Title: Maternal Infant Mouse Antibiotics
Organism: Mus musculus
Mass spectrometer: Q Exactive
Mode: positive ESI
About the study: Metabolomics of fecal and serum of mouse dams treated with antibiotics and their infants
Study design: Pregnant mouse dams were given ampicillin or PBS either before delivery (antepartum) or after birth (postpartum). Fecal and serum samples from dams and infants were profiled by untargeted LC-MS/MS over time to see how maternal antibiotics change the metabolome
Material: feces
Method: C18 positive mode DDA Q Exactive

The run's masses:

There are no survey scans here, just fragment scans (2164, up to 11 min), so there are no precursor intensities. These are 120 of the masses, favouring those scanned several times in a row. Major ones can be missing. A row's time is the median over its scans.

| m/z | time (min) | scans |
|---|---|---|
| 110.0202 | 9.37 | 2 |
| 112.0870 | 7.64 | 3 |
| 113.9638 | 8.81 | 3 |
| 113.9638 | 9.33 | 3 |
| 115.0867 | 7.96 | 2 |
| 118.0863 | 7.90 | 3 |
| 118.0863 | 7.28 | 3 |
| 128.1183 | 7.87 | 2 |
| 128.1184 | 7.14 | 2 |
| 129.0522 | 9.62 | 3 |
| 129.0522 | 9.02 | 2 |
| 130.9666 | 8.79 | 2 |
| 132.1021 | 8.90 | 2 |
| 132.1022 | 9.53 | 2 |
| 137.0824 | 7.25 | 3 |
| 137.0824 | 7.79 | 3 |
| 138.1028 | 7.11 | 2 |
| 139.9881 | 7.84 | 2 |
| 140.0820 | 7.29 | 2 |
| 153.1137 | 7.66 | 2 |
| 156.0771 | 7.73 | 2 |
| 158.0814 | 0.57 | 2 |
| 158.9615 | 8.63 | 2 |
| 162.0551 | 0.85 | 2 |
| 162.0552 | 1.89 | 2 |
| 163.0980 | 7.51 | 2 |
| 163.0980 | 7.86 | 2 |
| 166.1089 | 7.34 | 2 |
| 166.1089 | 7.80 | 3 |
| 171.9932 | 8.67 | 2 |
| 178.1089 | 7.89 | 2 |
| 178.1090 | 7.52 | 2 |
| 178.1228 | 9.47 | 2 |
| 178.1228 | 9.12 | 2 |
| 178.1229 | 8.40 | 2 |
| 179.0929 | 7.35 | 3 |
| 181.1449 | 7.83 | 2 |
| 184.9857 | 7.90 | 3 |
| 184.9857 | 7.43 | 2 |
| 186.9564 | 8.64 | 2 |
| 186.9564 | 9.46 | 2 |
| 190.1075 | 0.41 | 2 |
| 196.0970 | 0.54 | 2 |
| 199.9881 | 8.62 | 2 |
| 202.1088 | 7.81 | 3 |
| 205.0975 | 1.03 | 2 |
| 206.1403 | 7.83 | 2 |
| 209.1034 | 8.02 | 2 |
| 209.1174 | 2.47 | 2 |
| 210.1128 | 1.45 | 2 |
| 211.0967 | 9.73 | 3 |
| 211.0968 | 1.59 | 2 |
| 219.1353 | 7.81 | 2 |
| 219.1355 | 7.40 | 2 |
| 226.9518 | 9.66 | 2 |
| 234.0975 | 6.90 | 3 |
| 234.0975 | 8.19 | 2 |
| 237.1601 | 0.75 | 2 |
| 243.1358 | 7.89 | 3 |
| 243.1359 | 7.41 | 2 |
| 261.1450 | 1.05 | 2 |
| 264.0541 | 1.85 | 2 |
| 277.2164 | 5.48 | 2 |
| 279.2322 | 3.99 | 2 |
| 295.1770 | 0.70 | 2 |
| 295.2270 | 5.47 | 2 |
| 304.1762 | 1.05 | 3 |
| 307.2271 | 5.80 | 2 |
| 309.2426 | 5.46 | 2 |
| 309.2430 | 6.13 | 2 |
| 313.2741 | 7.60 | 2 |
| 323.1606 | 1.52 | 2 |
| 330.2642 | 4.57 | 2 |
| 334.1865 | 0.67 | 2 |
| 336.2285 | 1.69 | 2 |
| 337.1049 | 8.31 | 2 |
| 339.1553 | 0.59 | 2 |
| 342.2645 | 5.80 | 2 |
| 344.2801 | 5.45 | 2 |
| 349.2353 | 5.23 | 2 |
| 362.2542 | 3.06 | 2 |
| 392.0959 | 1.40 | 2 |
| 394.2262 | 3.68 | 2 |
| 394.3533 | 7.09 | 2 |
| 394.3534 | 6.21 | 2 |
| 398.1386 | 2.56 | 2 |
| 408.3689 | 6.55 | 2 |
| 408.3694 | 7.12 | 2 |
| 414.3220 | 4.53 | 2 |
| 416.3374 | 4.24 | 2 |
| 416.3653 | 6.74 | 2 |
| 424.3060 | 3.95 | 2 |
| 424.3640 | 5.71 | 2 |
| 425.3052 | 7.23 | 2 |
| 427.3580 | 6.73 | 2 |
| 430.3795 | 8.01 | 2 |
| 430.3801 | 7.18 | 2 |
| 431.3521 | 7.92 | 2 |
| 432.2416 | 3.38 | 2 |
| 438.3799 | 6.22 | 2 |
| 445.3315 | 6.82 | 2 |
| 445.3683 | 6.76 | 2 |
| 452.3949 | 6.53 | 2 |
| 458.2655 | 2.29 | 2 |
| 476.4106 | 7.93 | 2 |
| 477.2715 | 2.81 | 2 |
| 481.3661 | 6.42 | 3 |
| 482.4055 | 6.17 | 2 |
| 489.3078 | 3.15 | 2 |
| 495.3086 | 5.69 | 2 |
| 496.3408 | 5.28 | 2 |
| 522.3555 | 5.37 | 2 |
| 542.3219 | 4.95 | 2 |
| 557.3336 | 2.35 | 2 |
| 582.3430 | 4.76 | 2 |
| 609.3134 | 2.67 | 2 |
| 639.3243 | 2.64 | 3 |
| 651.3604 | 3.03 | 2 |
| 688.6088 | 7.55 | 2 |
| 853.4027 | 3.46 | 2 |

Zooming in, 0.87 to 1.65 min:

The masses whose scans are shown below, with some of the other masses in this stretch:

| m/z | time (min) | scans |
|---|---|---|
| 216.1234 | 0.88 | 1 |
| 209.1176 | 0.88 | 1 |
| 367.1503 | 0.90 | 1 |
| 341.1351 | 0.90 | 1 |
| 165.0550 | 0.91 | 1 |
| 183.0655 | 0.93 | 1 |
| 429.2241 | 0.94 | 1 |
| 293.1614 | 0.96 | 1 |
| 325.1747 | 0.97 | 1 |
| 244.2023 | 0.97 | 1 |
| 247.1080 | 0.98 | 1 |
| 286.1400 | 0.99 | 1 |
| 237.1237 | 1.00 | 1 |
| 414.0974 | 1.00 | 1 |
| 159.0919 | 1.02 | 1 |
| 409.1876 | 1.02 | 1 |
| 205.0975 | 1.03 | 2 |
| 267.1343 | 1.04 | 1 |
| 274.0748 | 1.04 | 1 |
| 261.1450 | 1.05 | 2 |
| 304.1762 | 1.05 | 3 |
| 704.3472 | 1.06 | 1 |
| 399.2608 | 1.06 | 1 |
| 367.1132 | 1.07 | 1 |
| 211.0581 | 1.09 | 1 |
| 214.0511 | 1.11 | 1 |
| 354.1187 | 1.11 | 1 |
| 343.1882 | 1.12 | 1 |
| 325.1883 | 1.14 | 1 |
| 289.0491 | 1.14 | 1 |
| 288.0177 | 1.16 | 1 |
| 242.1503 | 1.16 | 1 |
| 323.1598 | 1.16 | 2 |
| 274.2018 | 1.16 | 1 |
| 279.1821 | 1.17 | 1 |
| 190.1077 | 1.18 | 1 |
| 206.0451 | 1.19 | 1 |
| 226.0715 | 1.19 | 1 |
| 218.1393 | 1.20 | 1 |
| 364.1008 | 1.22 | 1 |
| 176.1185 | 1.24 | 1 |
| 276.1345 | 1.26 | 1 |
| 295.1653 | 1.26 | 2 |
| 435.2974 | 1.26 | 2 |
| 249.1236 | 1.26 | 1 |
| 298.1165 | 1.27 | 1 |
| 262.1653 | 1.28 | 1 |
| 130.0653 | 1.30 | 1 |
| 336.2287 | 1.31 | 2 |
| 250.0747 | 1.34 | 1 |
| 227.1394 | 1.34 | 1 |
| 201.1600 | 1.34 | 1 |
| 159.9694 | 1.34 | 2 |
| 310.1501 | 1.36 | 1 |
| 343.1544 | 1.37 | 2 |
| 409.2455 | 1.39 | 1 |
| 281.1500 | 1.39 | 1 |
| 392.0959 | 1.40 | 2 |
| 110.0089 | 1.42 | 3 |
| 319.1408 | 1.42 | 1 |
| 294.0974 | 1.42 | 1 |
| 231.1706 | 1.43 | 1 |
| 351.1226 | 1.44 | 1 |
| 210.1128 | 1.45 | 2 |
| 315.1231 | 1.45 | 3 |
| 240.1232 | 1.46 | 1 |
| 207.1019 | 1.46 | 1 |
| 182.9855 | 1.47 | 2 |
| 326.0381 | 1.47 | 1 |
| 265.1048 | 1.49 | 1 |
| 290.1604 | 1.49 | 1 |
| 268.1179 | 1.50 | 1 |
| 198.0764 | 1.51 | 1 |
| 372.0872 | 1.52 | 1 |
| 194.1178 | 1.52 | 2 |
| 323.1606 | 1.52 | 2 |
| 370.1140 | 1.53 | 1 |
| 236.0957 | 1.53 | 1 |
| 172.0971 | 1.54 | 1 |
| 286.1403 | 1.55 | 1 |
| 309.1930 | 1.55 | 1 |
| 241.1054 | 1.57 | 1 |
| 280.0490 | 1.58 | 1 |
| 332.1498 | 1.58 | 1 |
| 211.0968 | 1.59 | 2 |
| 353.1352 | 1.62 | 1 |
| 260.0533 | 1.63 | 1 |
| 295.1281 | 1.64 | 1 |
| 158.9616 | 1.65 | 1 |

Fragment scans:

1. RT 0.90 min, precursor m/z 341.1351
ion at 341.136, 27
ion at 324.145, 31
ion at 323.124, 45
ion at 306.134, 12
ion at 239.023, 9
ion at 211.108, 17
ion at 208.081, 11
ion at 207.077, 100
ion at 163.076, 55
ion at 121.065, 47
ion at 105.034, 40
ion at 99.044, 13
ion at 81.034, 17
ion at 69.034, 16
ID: C15H21N2O7+; most likely C15H20N2O7 as [M+H]+. No structure assigned.
Fragment ions: 69.034 C4H5O+; 81.034 C5H5O+; 99.044 C5H7O2+; 105.034 C7H5O+; 121.065 C8H9O+; 163.076 C10H11O2+; 207.077 C10H11N2O3+; 211.108 C10H15N2O3+; 323.124 C15H19N2O6+ (H2O lost); 341.136 C15H21N2O7+ (precursor)
Possible structures for C15H20N2O7 [M+H]+ (probability): Cc1cc2[nH]c(=O)c(=O)n(CC(O)C(O)C(O)CO)c2cc1CO (in silico) 9%; Cc1cc2[nH]c(=O)c(=O)n(CC(O)C(O)C(O)CO)c2c(O)c1C (in silico) 3%; something else 88%

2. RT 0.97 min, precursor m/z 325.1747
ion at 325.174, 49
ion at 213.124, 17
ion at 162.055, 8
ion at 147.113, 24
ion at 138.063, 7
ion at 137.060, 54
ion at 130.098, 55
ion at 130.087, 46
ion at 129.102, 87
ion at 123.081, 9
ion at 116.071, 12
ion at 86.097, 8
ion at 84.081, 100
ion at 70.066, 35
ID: C16H25N2O5+; most likely C16H24N2O5 as [M+H]+. No structure assigned. Class: Carboxylic acids and derivatives.
Fragment ions: 70.066 C4H8N+; 84.081 C5H10N+; 86.097 C5H12N+; 116.071 C5H10NO2+; 123.081 C8H11O+; 129.102 C6H13N2O+; 130.087 C6H12NO2+; 137.060 C8H9O2+; 147.113 C6H15N2O2+; 162.055 C9H8NO2+; 213.124 C10H17N2O3+; 325.174 C16H25N2O5+ (precursor)
Possible structures for C16H24N2O5 [M+H]+ (probability): COc1cc(CCC(=O)NC(CCCCN)C(=O)O)ccc1O (in silico) 9%; COc1ccc(CCC(=O)NC(CCCCN)C(=O)O)cc1O (in silico) 3%; something else 88%

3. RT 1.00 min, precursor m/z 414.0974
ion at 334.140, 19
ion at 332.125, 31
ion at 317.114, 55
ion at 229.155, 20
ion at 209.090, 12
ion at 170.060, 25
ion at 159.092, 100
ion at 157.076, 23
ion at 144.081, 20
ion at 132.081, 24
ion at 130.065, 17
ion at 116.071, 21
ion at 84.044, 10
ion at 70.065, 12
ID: C16H20N3O8S+; most likely C16H19N3O8S as [M+H]+. No structure assigned. Class: Carboxylic acids and derivatives.
Fragment ions: 70.065 C4H8N+; 84.044 C4H6NO+; 116.071 C5H10NO2+; 130.065 C9H8N+; 132.081 C9H10N+; 144.081 C10H10N+; 157.076 C10H9N2+; 159.092 C10H11N2+; 317.114 C16H17N2O5+ (H3NO3S lost); 332.125 C16H18N3O5+ (H2O3S lost); 334.140 C16H20N3O5+ (SO3 lost)
Possible structures for C16H19N3O8S [M+H]+ (probability): O=C(O)CCC(NC(=O)C(Cc1c[nH]c2ccccc12)NS(=O)(=O)O)C(=O)O (in silico) 7%; NC(Cc1c[nH]c2ccccc12)C(=O)NC(CCC(=O)OS(=O)(=O)O)C(=O)O (in silico) 4%; NC(Cc1cn(S(=O)(=O)O)c2ccccc12)C(=O)NC(CCC(=O)O)C(=O)O (in silico) 3%; something else 86%

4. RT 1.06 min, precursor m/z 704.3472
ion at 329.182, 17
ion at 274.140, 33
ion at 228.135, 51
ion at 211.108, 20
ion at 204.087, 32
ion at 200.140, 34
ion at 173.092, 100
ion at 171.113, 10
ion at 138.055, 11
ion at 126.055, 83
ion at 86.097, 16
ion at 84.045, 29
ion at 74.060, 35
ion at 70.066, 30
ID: C29H50N7O13+; most likely C29H49N7O13 as [M+H]+. No structure assigned. Class: Carboxylic acids and derivatives.
Fragment ions: 70.066 C4H8N+; 74.060 C3H8NO+; 84.045 C4H6NO+; 86.097 C5H12N+; 126.055 C6H8NO2+; 138.055 C7H8NO2+; 171.113 C8H15N2O2+; 173.092 C7H13N2O3+; 200.140 C9H18N3O2+; 204.087 C8H14NO5+; 211.108 C10H15N2O3+; 228.135 C10H18N3O3+; 274.140 C11H20N3O5+

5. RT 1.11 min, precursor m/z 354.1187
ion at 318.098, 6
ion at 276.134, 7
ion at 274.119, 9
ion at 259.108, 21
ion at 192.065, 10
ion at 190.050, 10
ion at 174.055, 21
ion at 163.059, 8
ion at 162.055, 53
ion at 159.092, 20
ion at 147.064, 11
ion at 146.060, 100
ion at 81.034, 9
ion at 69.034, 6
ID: C16H20NO8+; most likely C16H19NO8 as [M+H]+. No structure assigned.
Fragment ions: 69.034 C4H5O+; 81.034 C5H5O+; 146.060 C9H8NO+; 162.055 C9H8NO2+; 174.055 C10H8NO2+; 190.050 C10H8NO3+; 192.065 C10H10NO3+; 318.098 C16H16NO6+ (2 H2O lost)
Possible structures for C16H19NO8 [M+H]+ (probability): O=C(Cc1c[nH]c2ccc(O)cc12)OC1C(O)C(O)C(O)C(O)C1O (in silico) 12%; 2-oxindole-3-acetyl-glucose, O=C(CC1C(=O)Nc2ccccc21)OC1OC(CO)C(O)C(O)C1O 7%; something else 81%

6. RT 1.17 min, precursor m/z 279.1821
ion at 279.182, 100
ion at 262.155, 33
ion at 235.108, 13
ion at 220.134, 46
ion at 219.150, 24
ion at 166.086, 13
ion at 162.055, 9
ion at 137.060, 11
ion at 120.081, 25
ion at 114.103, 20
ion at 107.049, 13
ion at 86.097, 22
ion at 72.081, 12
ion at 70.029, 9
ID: C14H23N4O2+; most likely C14H22N4O2 as [M+H]+. No structure assigned.
Fragment ions: 70.029 C3H4NO+; 72.081 C4H10N+; 86.097 C5H12N+; 107.049 C7H7O+; 114.103 C5H12N3+; 120.081 C8H10N+; 137.060 C8H9O2+; 162.055 C9H8NO2+; 166.086 C9H12NO2+; 219.150 C13H19N2O+ (CH4N2O lost); 220.134 C13H18NO2+ (CH5N3 lost); 262.155 C14H20N3O2+ (NH3 lost); 279.182 C14H23N4O2+ (precursor)
Possible structures for C14H22N4O2 [M+H]+ (probability): N=C(N)NCCCCNC(=O)CCc1ccc(O)cc1 (in silico) 22%; something else 78%

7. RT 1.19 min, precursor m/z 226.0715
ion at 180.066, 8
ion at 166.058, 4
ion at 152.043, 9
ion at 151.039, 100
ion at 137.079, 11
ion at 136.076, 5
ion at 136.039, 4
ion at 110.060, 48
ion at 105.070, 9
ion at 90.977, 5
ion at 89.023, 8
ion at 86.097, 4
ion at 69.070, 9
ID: C10H12NO5+; most likely C10H11NO5 as [M+H]+. No structure assigned.
Fragment ions: 69.070 C5H9+; 89.023 C3H5O3+; 105.070 C8H9+; 110.060 C6H8NO+; 136.039 C7H6NO2+ (C3H6O3 lost); 136.076 C8H10NO+ (C2H2O4 lost); 151.039 C8H7O3+ (C2H5NO2 lost); 180.066 C9H10NO3+ (CH2O2 lost)

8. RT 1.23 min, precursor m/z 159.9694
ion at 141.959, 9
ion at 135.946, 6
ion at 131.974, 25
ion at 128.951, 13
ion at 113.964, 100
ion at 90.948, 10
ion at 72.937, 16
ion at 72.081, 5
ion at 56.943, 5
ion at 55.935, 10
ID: Reads as inorganic or metal-containing ion.

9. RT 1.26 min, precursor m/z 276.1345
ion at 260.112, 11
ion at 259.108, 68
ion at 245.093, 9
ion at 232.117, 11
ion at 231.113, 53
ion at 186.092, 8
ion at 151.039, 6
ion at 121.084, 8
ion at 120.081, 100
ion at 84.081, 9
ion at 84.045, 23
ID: Ion formula C14H18N3O3+; adduct and structure open. Class: Carboxylic acids and derivatives.
Fragment ions: 84.045 C4H6NO+; 84.081 C5H10N+; 120.081 C8H10N+; 151.039 C8H7O3+; 186.092 C12H12NO+ (C2H6N2O2 lost); 231.113 C13H15N2O2+ (CH3NO lost); 245.093 C13H13N2O3+ (CH5N lost); 259.108 C14H15N2O3+ (NH3 lost)

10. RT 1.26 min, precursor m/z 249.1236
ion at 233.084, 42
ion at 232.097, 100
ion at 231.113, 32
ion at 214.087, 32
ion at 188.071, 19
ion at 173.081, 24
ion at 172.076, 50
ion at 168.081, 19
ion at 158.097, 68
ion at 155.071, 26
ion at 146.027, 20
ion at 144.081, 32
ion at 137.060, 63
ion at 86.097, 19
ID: Ion formula C13H17N2O3+; adduct and structure open.
Fragment ions: 86.097 C5H12N+; 137.060 C8H9O2+; 144.081 C10H10N+; 155.071 C8H11O3+ (C5H6N2 lost); 158.097 C11H12N+ (C2H5NO3 lost); 168.081 C12H10N+; 172.076 C11H10NO+ (C2H7NO2 lost); 188.071 C11H10NO2+ (C2H7NO lost); 214.087 C13H12NO2+ (H2O + NH3 lost); 231.113 C13H15N2O2+ (H2O lost); 232.097 C13H14NO3+ (NH3 lost)

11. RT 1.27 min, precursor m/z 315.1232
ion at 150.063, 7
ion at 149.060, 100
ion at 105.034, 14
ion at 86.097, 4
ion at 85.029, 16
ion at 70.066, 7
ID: [M+H]+ of C18H18O5, probably Diethylene glycol dibenzoate, O=C(OCCOCCOC(=O)c1ccccc1)c1ccccc1.
Fragment ions: 85.029 C4H5O2+; 105.034 C7H5O+ benzoyl; 149.060 C9H9O2+ (*CCOC(=O)c1ccccc1)
Possible structures for C18H18O5 [M+H]+ (probability): Diethylene glycol dibenzoate, O=C(OCCOCCOC(=O)c1ccccc1)c1ccccc1 82%; something else 18%

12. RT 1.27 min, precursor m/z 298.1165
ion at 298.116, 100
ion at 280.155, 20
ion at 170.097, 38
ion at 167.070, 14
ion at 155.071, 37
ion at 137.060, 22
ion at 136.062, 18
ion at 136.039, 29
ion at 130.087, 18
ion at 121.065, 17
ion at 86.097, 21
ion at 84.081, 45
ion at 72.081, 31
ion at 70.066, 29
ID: Ion formula C14H17N3NaO3+; adduct and structure open. Class: Carboxylic acids and derivatives. Another ion of the same compound would help confirm this.
Fragment ions: 70.066 C4H8N+; 72.081 C4H10N+; 84.081 C5H10N+; 86.097 C5H12N+; 121.065 C8H9O+; 130.087 C6H12NO2+; 136.039 C7H6NO2+; 137.060 C8H9O2+; 155.071 C8H11O3+; 167.070 C9H11O3+; 170.097 C12H12N+; 298.116 C14H17N3NaO3+ (precursor)

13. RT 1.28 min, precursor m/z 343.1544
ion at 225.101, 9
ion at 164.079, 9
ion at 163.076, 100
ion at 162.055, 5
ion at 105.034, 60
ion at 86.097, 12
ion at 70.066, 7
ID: Fragments with one fitting formula: 86.097 C5H12N+, 70.066 C4H8N+.

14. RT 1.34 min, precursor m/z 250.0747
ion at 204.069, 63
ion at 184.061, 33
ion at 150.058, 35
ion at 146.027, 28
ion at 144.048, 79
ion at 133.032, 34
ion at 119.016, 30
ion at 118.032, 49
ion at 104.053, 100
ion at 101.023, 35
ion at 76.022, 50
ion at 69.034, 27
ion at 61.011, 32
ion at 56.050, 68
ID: C9H16NO5S+; most likely C9H15NO5S as [M+H]+. No structure assigned.
Fragment ions: 56.050 C3H6N+; 61.011 C2H5S+; 69.034 C4H5O+; 76.022 C2H6NS+; 101.023 C4H5O3+; 104.053 C4H10NS+; 118.032 C4H8NOS+; 119.016 C4H7O2S+; 133.032 C5H9O2S+; 144.048 C6H10NOS+; 146.027 C5H8NO2S+; 150.058 C5H12NO2S+; 184.061 C8H10NO4+; 204.069 C8H14NO3S+ (CH2O2 lost)

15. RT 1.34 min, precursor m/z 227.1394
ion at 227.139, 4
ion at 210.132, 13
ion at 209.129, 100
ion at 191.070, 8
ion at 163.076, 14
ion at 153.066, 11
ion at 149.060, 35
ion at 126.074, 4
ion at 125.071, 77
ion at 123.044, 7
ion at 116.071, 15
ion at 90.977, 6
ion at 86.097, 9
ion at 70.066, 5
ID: C11H19N2O3+; most likely C11H18N2O3 as [M+H]+. No structure assigned. Class: Carboxylic acids and derivatives.
Fragment ions: 70.066 C4H8N+; 86.097 C5H12N+; 116.071 C5H10NO2+; 123.044 C7H7O2+; 125.071 C6H9N2O+; 149.060 C9H9O2+; 153.066 C7H9N2O2+ (C4H10O lost); 163.076 C10H11O2+; 209.129 C11H17N2O2+ (H2O lost); 227.139 C11H19N2O3+ (precursor)
Possible structures for C11H18N2O3 [M+H]+ (probability): Cyclo-(L-Pro-4-OH-Leu), CC(C)(O)CC1NC(=O)C2CCCN2C1=O 8%; cyclo(2-Hydroxy-Pro-Leu), CC(C)CC1NC(=O)C2(O)CCCN2C1=O 7%; something else 85%

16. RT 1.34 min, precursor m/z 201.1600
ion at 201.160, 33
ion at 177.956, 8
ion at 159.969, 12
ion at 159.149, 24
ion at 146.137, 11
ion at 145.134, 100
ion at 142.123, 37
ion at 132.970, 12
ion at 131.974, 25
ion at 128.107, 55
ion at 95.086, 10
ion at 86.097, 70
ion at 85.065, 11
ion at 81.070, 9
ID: Level 3: C10H20N2O2 | [M+H]+ | CCC(=O)NCCCCCNC(C)=O or isomer.
Fragment ions: 86.097 C5H12N+; 128.107 C7H14NO+ (C3H7NO lost); 142.123 C8H16NO+ (C2H5NO lost); 145.134 C7H17N2O+ (C3H4O lost); 159.149 C8H19N2O+ (C2H2O lost); 201.160 C10H21N2O2+ (precursor)

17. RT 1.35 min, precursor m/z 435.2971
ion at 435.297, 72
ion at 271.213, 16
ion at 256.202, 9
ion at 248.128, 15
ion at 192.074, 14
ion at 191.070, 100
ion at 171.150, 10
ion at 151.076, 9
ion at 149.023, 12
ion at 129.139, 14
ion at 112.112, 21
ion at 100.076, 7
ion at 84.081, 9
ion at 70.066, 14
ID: Candidate ion formulas, none certain: C23H39N4O4+ 0.64. If right, neutral C23H38N4O4, [M+H]+. Under C23H39N4O4+: fragments: 271.213 C13H27N4O2+, 256.202 C13H26N3O2+, 248.128 C14H18NO3+, 191.070 C11H11O3+, 171.150 C9H19N2O+, 151.076 C9H11O2+, 149.023 C8H5O3+, 129.139 C7H17N2+, 112.112 C7H14N+, 100.076 C5H10NO+, 84.081 C5H10N+, 70.066 C4H8N+.

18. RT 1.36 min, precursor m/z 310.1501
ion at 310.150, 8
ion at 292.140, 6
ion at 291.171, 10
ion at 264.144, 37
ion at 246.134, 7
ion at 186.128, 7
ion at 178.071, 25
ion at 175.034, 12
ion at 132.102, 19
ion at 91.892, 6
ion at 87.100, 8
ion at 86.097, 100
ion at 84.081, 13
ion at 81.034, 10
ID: C12H24NO8+; most likely C12H23NO8 as [M+H]+. No structure assigned.
Fragment ions: 81.034 C5H5O+; 84.081 C5H10N+; 86.097 C5H12N+; 132.102 C6H14NO2+; 178.071 C6H12NO5+; 246.134 C11H20NO5+ (CH2O2 + H2O lost); 264.144 C11H22NO6+ (CH2O2 lost); 292.140 C12H22NO7+ (H2O lost); 310.150 C12H24NO8+ (precursor)
Possible structures for C12H23NO8 [M+H]+ (probability): CCC(C)C(NC(=O)C(O)C(O)C(O)C(O)CO)C(=O)O (in silico) 16%; CC(C)CC(NC(=O)C(O)C(O)C(O)C(O)CO)C(=O)O 12%; something else 72%

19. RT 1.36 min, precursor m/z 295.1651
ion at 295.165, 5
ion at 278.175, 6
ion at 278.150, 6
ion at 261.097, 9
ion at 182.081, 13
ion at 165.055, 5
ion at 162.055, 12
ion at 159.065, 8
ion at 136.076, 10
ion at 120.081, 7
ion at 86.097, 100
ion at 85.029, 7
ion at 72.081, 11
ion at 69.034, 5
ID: [M+H]+ of C15H22N2O4; probably H-Leu-Tyr-OH, CC(C)CC(N)C(=O)NC(Cc1ccc(O)cc1)C(=O)O or a near isomer. Class: Carboxylic acids and derivatives.
Fragment ions: 69.034 C4H5O+; 72.081 C4H10N+; 85.029 C4H5O2+; 86.097 C5H12N+; 120.081 C8H10N+; 136.076 C8H10NO+; 159.065 C7H11O4+; 162.055 C9H8NO2+; 165.055 C9H9O3+; 182.081 C9H12NO3+; 295.165 C15H23N2O4+ (precursor)
Possible structures for C15H22N2O4 [M+H]+ (probability): H-Leu-Tyr-OH, CC(C)CC(N)C(=O)NC(Cc1ccc(O)cc1)C(=O)O 17%; Ile-Tyr, CCC(C)C(N)C(=O)NC(Cc1ccc(O)cc1)C(=O)O 8%; something else 75%

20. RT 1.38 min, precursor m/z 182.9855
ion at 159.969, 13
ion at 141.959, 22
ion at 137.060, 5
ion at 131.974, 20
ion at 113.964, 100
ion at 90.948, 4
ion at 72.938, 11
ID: Reads as inorganic or metal-containing ion.

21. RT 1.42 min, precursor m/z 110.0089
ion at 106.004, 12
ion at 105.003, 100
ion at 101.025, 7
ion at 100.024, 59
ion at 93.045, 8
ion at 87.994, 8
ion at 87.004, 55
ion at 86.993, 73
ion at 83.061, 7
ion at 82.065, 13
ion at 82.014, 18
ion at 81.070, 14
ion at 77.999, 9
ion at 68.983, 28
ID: Reads as magnesium adduct ion (MgC3H4NO2+).

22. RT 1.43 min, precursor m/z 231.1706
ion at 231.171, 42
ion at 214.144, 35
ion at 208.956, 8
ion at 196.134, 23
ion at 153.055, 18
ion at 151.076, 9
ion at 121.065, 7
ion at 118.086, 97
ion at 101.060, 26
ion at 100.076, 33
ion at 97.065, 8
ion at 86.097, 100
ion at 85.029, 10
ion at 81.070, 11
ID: C11H23N2O3+; most likely C11H22N2O3 as [M+H]+. No structure assigned.
Fragment ions: 81.070 C6H9+; 85.029 C4H5O2+; 86.097 C5H12N+; 97.065 C6H9O+; 100.076 C5H10NO+; 101.060 C5H9O2+; 118.086 C5H12NO2+; 121.065 C8H9O+; 196.134 C11H18NO2+ (H2O + NH3 lost); 214.144 C11H20NO3+ (NH3 lost); 231.171 C11H23N2O3+ (precursor)

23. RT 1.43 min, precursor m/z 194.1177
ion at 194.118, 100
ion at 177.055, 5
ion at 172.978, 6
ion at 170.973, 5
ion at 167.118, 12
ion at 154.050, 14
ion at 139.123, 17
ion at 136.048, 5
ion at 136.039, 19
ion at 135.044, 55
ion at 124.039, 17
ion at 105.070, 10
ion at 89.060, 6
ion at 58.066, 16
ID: C11H16NO2+; most likely C11H15NO2 as [M+H]+. No structure assigned.
Fragment ions: 58.066 C3H8N+; 105.070 C8H9+ (C3H7NO2 lost); 124.039 C6H6NO2+ (C5H10 lost); 135.044 C8H7O2+ (C3H9N lost); 136.039 C7H6NO2+ (C4H10 lost); 194.118 C11H16NO2+ (precursor)

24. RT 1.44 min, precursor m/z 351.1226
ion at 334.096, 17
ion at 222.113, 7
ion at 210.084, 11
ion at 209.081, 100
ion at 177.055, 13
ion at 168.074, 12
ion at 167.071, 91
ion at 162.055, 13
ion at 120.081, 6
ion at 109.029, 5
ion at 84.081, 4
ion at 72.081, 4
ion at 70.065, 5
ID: Ion formula probably C13H23N2O7S+.
Fragment ions: 70.065 C4H8N+; 72.081 C4H10N+; 84.081 C5H10N+; 109.029 C6H5O2+; 120.081 C8H10N+; 162.055 C9H8NO2+; 167.071 C9H11O3+; 177.055 C10H9O3+; 209.081 C11H13O4+; 222.113 C12H16NO3+; 334.096 C13H20NO7S+ (NH3 lost)

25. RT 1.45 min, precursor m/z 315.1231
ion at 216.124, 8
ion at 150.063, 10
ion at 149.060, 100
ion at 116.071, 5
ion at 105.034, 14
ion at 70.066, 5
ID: [M+H]+ of C18H18O5, probably Diethylene glycol dibenzoate, O=C(OCCOCCOC(=O)c1ccccc1)c1ccccc1. A better scan would help confirm this.
Fragment ions: 105.034 C7H5O+ benzoyl; 149.060 C9H9O2+ (*CCOC(=O)c1ccccc1)
Possible structures for C18H18O5 [M+H]+ (probability): Diethylene glycol dibenzoate, O=C(OCCOCCOC(=O)c1ccccc1)c1ccccc1 74%; something else 26%

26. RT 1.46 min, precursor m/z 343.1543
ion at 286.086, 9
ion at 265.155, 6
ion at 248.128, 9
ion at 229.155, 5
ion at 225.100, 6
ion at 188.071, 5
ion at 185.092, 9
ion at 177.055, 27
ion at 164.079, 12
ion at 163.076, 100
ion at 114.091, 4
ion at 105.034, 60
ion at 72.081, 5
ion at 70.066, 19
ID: Fragments with one fitting formula: 72.081 C4H10N+, 70.066 C4H8N+.

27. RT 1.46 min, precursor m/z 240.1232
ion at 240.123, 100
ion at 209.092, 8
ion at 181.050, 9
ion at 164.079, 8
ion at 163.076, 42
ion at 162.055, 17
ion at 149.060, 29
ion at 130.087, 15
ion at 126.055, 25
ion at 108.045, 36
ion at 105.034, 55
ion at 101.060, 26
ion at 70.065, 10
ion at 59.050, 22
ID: Ion formula probably C12H18NO4+.
Fragment ions: 59.050 C3H7O+; 70.065 C4H8N+; 101.060 C5H9O2+; 105.034 C7H5O+; 108.045 C6H6NO+; 126.055 C6H8NO2+; 130.087 C6H12NO2+; 149.060 C9H9O2+ (C3H9NO2 lost); 162.055 C9H8NO2+; 163.076 C10H11O2+ (C2H7NO2 lost); 181.050 C9H9O4+ (C3H9N lost); 240.123 C12H18NO4+ (precursor)

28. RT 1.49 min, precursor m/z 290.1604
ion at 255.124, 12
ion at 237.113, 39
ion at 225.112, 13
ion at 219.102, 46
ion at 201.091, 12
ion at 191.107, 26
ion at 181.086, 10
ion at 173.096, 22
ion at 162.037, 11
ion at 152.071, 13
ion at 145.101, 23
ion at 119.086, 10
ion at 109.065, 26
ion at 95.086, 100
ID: C13H24NO6+; most likely C13H20O6 as [M+NH4]+. No structure assigned.
Fragment ions: 95.086 C7H11+; 109.065 C7H9O+; 119.086 C9H11+; 145.101 C11H13+; 152.071 C8H10NO2+; 173.096 C12H13O+; 181.086 C10H13O3+; 191.107 C12H15O2+; 201.091 C13H13O2+; 219.102 C13H15O3+; 225.112 C12H17O4+; 237.113 C13H17O4+ (2 H2O + NH3 lost); 255.124 C13H19O5+ (H2O + NH3 lost)

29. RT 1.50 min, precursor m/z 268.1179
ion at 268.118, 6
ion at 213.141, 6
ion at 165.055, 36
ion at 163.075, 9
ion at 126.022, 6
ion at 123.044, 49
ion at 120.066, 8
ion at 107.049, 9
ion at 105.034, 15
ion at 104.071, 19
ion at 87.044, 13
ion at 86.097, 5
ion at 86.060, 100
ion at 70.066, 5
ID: C13H18NO5+; most likely C13H17NO5 as [M+H]+. No structure assigned.
Fragment ions: 70.066 C4H8N+; 86.060 C4H8NO+; 86.097 C5H12N+; 87.044 C4H7O2+; 104.071 C4H10NO2+; 105.034 C7H5O+; 107.049 C7H7O+; 120.066 C4H10NO3+; 123.044 C7H7O2+; 163.075 C10H11O2+; 165.055 C9H9O3+; 268.118 C13H18NO5+ (precursor)
Possible structures for C13H17NO5 [M+H]+ (probability): O=C(O)CCCNC(=O)CCc1ccc(O)c(O)c1 (in silico) 22%; something else 78%

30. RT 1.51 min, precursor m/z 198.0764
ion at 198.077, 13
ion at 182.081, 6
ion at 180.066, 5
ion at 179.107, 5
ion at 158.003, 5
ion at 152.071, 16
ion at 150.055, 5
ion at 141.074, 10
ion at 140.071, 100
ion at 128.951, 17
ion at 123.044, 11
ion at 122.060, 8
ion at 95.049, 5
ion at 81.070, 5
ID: Ion formula C9H12NO4+; adduct and structure open.
Fragment ions: 81.070 C6H9+; 95.049 C6H7O+; 122.060 C7H8NO+ (C2H4O3 lost); 123.044 C7H7O2+ (C2H5NO2 lost); 140.071 C7H10NO2+ (C2H2O2 lost); 150.055 C8H8NO2+ (CH4O2 lost); 152.071 C8H10NO2+ (CH2O2 lost); 180.066 C9H10NO3+ (H2O lost); 198.077 C9H12NO4+ (precursor)

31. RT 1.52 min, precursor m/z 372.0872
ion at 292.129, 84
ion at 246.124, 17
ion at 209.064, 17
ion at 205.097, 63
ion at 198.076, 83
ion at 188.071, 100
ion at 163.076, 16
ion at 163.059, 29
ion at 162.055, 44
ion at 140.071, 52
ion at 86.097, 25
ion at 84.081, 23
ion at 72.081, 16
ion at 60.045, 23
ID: C14H18N3O7S+; most likely C14H17N3O7S as [M+H]+. No structure assigned.
Fragment ions: 60.045 C2H6NO+; 72.081 C4H10N+; 84.081 C5H10N+; 86.097 C5H12N+; 140.071 C7H10NO2+; 162.055 C9H8NO2+; 163.076 C10H11O2+; 188.071 C11H10NO2+; 198.076 C9H12NO4+; 205.097 C11H13N2O2+; 246.124 C13H16N3O2+; 292.129 C14H18N3O4+ (SO3 lost)
Possible structures for C14H17N3O7S [M+H]+ (probability): NC(COS(=O)(=O)O)C(=O)NC(Cc1c[nH]c2ccccc12)C(=O)O (in silico) 21%; something else 79%

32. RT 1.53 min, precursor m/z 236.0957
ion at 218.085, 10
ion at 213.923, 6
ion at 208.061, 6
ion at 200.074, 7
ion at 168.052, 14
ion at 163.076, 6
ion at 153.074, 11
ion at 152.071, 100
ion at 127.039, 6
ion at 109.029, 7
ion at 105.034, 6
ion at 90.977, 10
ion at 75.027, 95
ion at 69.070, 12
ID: C9H18NO4S+; most likely C9H17NO4S as [M+H]+. No structure assigned.
Fragment ions: 69.070 C5H9+; 75.027 C3H7S+; 105.034 C7H5O+; 109.029 C6H5O2+; 127.039 C6H7O3+; 152.071 C8H10NO2+; 200.074 C9H14NO2S+ (2 H2O lost); 218.085 C9H16NO3S+ (H2O lost)
Possible structures for C9H17NO4S [M+H]+ (probability): CSCCNC(=O)CC(C)(O)CC(=O)O (in silico) 12%; something else 88%

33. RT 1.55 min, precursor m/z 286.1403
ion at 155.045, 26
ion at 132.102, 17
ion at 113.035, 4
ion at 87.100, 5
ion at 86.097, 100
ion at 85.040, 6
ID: C12H20N3O5+; most likely C12H19N3O5 as [M+H]+. No structure assigned. Class: Carboxylic acids and derivatives.
Fragment ions: 85.040 C3H5N2O+; 86.097 C5H12N+; 113.035 C4H5N2O2+; 132.102 C6H14NO2+; 155.045 C6H7N2O3+
Possible structures for C12H19N3O5 [M+H]+ (probability): CC(C)CC(NC(=O)CCC1NC(=O)NC1=O)C(=O)O 26%; something else 74%

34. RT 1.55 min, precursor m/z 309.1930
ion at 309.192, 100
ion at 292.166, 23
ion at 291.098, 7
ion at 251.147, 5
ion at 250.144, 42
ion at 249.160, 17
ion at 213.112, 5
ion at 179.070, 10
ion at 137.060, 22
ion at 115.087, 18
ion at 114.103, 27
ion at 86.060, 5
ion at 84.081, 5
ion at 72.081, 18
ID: C15H25N4O3+; most likely C15H24N4O3 as [M+H]+. No structure assigned.
Fragment ions: 72.081 C4H10N+; 84.081 C5H10N+; 86.060 C4H8NO+; 114.103 C5H12N3+; 115.087 C5H11N2O+; 137.060 C8H9O2+; 179.070 C10H11O3+; 249.160 C14H21N2O2+ (CH4N2O lost); 250.144 C14H20NO3+ (CH5N3 lost); 292.166 C15H22N3O3+ (NH3 lost); 309.192 C15H25N4O3+ (precursor)
Possible structures for C15H24N4O3 [M+H]+ (probability): COc1cc(CCC(=O)NCCCCNC(=N)N)ccc1O (in silico) 13%; COc1ccc(CCC(=O)NCCCCNC(=N)N)cc1O (in silico) 7%; something else 80%

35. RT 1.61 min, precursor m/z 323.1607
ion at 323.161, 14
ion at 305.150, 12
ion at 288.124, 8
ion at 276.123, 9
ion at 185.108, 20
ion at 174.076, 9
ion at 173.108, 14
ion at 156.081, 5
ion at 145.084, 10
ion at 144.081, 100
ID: C16H23N2O5+; most likely C16H22N2O5 as [M+H]+. No structure assigned.
Fragment ions: 144.081 C10H10N+; 156.081 C11H10N+; 173.108 C11H13N2+; 174.076 C7H12NO4+; 185.108 C12H13N2+; 276.123 C15H18NO4+ (CH5NO lost); 288.124 C16H18NO4+ (H2O + NH3 lost); 305.150 C16H21N2O4+ (H2O lost); 323.161 C16H23N2O5+ (precursor)
Possible structures for C16H22N2O5 [M+H]+ (probability): OCC1OC(O)C(NCCc2c[nH]c3ccccc23)C(O)C1O (in silico) 7%; NCCc1cn(C2OC(CO)C(O)C(O)C2O)c2ccccc12 6%; OCC1OC(NCCc2c[nH]c3ccccc23)C(O)C(O)C1O (in silico) 3%; something else 84%

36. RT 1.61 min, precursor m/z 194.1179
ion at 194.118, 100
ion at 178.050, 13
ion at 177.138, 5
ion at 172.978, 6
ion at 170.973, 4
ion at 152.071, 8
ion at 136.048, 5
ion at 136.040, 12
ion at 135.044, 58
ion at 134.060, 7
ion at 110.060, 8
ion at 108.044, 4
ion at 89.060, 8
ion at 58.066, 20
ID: Ion formula probably C11H16NO2+.
Fragment ions: 58.066 C3H8N+; 108.044 C6H6NO+ (C5H10O lost); 110.060 C6H8NO+ (C5H8O lost); 134.060 C8H8NO+ (C3H8O lost); 135.044 C8H7O2+ (C3H9N lost); 136.040 C7H6NO2+ (C4H10 lost); 152.071 C8H10NO2+ (C3H6 lost); 194.118 C11H16NO2+ (precursor)
Possible structures for C11H16NO2 [M]+ (probability): (3-carboxyphenyl)methyl-trimethylazanium, C[N+](C)(C)Cc1cccc(C(=O)O)c1 35%; (4-carboxyphenyl)methyl-trimethylazanium, C[N+](C)(C)Cc1ccc(C(=O)O)cc1 5%; something else 60%

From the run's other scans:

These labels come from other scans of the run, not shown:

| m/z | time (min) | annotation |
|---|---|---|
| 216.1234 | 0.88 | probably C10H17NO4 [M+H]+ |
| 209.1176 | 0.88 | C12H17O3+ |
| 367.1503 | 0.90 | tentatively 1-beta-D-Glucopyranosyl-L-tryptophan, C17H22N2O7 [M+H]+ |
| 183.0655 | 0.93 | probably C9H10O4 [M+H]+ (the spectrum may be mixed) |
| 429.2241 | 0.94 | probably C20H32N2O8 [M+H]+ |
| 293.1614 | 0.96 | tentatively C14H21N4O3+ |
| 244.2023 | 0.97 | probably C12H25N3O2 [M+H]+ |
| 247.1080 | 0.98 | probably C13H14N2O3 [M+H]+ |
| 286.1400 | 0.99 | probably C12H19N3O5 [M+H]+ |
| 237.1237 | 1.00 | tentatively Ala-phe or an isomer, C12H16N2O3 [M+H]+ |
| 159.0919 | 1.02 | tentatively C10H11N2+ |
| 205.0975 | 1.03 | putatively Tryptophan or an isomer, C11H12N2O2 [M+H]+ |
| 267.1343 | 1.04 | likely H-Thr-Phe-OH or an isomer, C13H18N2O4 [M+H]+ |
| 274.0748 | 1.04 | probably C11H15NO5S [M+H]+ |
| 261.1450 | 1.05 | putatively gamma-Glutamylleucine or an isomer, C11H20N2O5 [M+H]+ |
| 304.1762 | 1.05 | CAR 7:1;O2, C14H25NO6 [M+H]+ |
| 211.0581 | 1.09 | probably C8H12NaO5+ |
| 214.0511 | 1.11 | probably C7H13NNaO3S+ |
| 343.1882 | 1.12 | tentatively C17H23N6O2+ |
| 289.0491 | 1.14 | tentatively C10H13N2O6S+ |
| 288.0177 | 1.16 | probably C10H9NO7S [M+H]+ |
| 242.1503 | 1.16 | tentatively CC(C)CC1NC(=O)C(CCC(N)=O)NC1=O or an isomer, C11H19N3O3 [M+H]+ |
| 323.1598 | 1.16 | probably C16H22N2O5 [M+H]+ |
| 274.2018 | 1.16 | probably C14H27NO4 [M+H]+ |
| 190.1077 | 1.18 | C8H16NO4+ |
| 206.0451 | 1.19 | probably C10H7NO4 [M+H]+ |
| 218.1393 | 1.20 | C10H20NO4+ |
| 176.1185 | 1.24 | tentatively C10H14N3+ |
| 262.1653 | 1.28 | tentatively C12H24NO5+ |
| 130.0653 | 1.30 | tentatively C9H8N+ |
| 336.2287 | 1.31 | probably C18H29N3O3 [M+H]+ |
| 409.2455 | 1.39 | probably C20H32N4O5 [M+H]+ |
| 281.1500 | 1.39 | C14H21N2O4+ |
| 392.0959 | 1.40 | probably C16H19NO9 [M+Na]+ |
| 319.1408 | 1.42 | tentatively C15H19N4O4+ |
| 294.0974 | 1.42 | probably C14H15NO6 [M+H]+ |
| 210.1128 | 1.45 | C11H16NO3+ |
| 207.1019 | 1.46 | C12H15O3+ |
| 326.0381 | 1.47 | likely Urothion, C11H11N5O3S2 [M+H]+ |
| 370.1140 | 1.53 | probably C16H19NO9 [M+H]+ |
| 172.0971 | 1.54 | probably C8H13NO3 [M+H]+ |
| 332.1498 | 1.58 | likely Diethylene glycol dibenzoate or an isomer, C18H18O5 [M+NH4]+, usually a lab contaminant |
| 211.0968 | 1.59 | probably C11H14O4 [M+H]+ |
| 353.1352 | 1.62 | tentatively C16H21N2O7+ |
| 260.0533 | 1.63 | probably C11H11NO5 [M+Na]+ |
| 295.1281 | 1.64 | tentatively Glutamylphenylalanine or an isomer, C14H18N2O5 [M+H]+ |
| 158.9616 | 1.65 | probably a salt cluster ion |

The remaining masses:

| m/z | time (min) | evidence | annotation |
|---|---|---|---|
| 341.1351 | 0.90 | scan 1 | probably C15H20N2O7 [M+H]+ |
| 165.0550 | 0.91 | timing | probably [M+H-H2O]+ of the molecule that gives 183.0655 (C9H10O4) |
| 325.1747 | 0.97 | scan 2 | probably C16H24N2O5 [M+H]+ |
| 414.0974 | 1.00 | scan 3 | probably C16H19N3O8S [M+H]+ |
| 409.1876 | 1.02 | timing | probably [2M+H]+ of the molecule that gives 205.0975 (putatively Tryptophan or an isomer) |
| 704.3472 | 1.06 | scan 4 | probably C29H49N7O13 [M+H]+ |
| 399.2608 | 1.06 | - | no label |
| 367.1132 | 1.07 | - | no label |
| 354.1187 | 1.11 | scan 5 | probably C16H19NO8 [M+H]+ |
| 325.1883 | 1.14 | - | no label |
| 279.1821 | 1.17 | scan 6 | probably C14H22N4O2 [M+H]+ |
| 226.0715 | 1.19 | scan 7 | probably C10H11NO5 [M+H]+ |
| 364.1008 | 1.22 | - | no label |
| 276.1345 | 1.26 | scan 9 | C14H18N3O3+ |
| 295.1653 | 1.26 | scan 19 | likely H-Leu-Tyr-OH or an isomer, C15H22N2O4 [M+H]+ |
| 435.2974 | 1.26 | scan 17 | no label |
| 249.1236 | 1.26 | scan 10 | C13H17N2O3+ |
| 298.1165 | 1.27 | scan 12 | probably C14H17N3NaO3+ |
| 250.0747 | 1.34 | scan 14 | probably C9H15NO5S [M+H]+ |
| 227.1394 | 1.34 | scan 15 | probably C11H18N2O3 [M+H]+ |
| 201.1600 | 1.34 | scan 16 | tentatively CCC(=O)NCCCCCNC(C)=O or an isomer, C10H20N2O2 [M+H]+ |
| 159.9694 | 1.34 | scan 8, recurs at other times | probably an inorganic or metal-containing ion (perhaps background, or a peak's tail) |
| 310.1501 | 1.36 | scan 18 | probably C12H23NO8 [M+H]+ |
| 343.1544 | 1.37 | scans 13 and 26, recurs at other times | no label (perhaps background, or a peak's tail) |
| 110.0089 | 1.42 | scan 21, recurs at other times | probably a magnesium adduct ion (perhaps background, or a peak's tail) |
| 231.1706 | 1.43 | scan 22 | probably C11H22N2O3 [M+H]+ |
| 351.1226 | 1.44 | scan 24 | tentatively C13H23N2O7S+ |
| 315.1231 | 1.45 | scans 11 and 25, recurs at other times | likely Diethylene glycol dibenzoate, C18H18O5 [M+H]+, usually a lab contaminant (perhaps background, or a peak's tail) |
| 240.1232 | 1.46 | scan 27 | tentatively C12H18NO4+ |
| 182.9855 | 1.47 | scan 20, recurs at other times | probably an inorganic or metal-containing ion (perhaps background, or a peak's tail) |
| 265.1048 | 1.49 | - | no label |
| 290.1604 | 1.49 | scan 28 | probably C13H20O6 [M+NH4]+ |
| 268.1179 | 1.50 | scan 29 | probably C13H17NO5 [M+H]+ |
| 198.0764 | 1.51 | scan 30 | C9H12NO4+ |
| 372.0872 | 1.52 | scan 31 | probably C14H17N3O7S [M+H]+ |
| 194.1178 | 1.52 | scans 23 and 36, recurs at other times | probably C11H15NO2 [M+H]+ (perhaps background, or a peak's tail) |
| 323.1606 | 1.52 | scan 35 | probably C16H22N2O5 [M+H]+ |
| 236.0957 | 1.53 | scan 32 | probably C9H17NO4S [M+H]+ |
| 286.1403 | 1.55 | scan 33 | probably C12H19N3O5 [M+H]+ |
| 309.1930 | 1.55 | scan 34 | probably C15H24N4O3 [M+H]+ |
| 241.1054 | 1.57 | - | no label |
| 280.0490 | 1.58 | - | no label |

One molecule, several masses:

- At 0.93 min, 2 masses probably come from one molecule, C9H10O4: 183.0655 [M+H]+ and 165.0550 [M+H-H2O]+.
- At 1.03 min, 2 masses probably come from one molecule, putatively Tryptophan or an isomer (C11H12N2O2): 205.0975 [M+H]+ and 409.1876 [2M+H]+.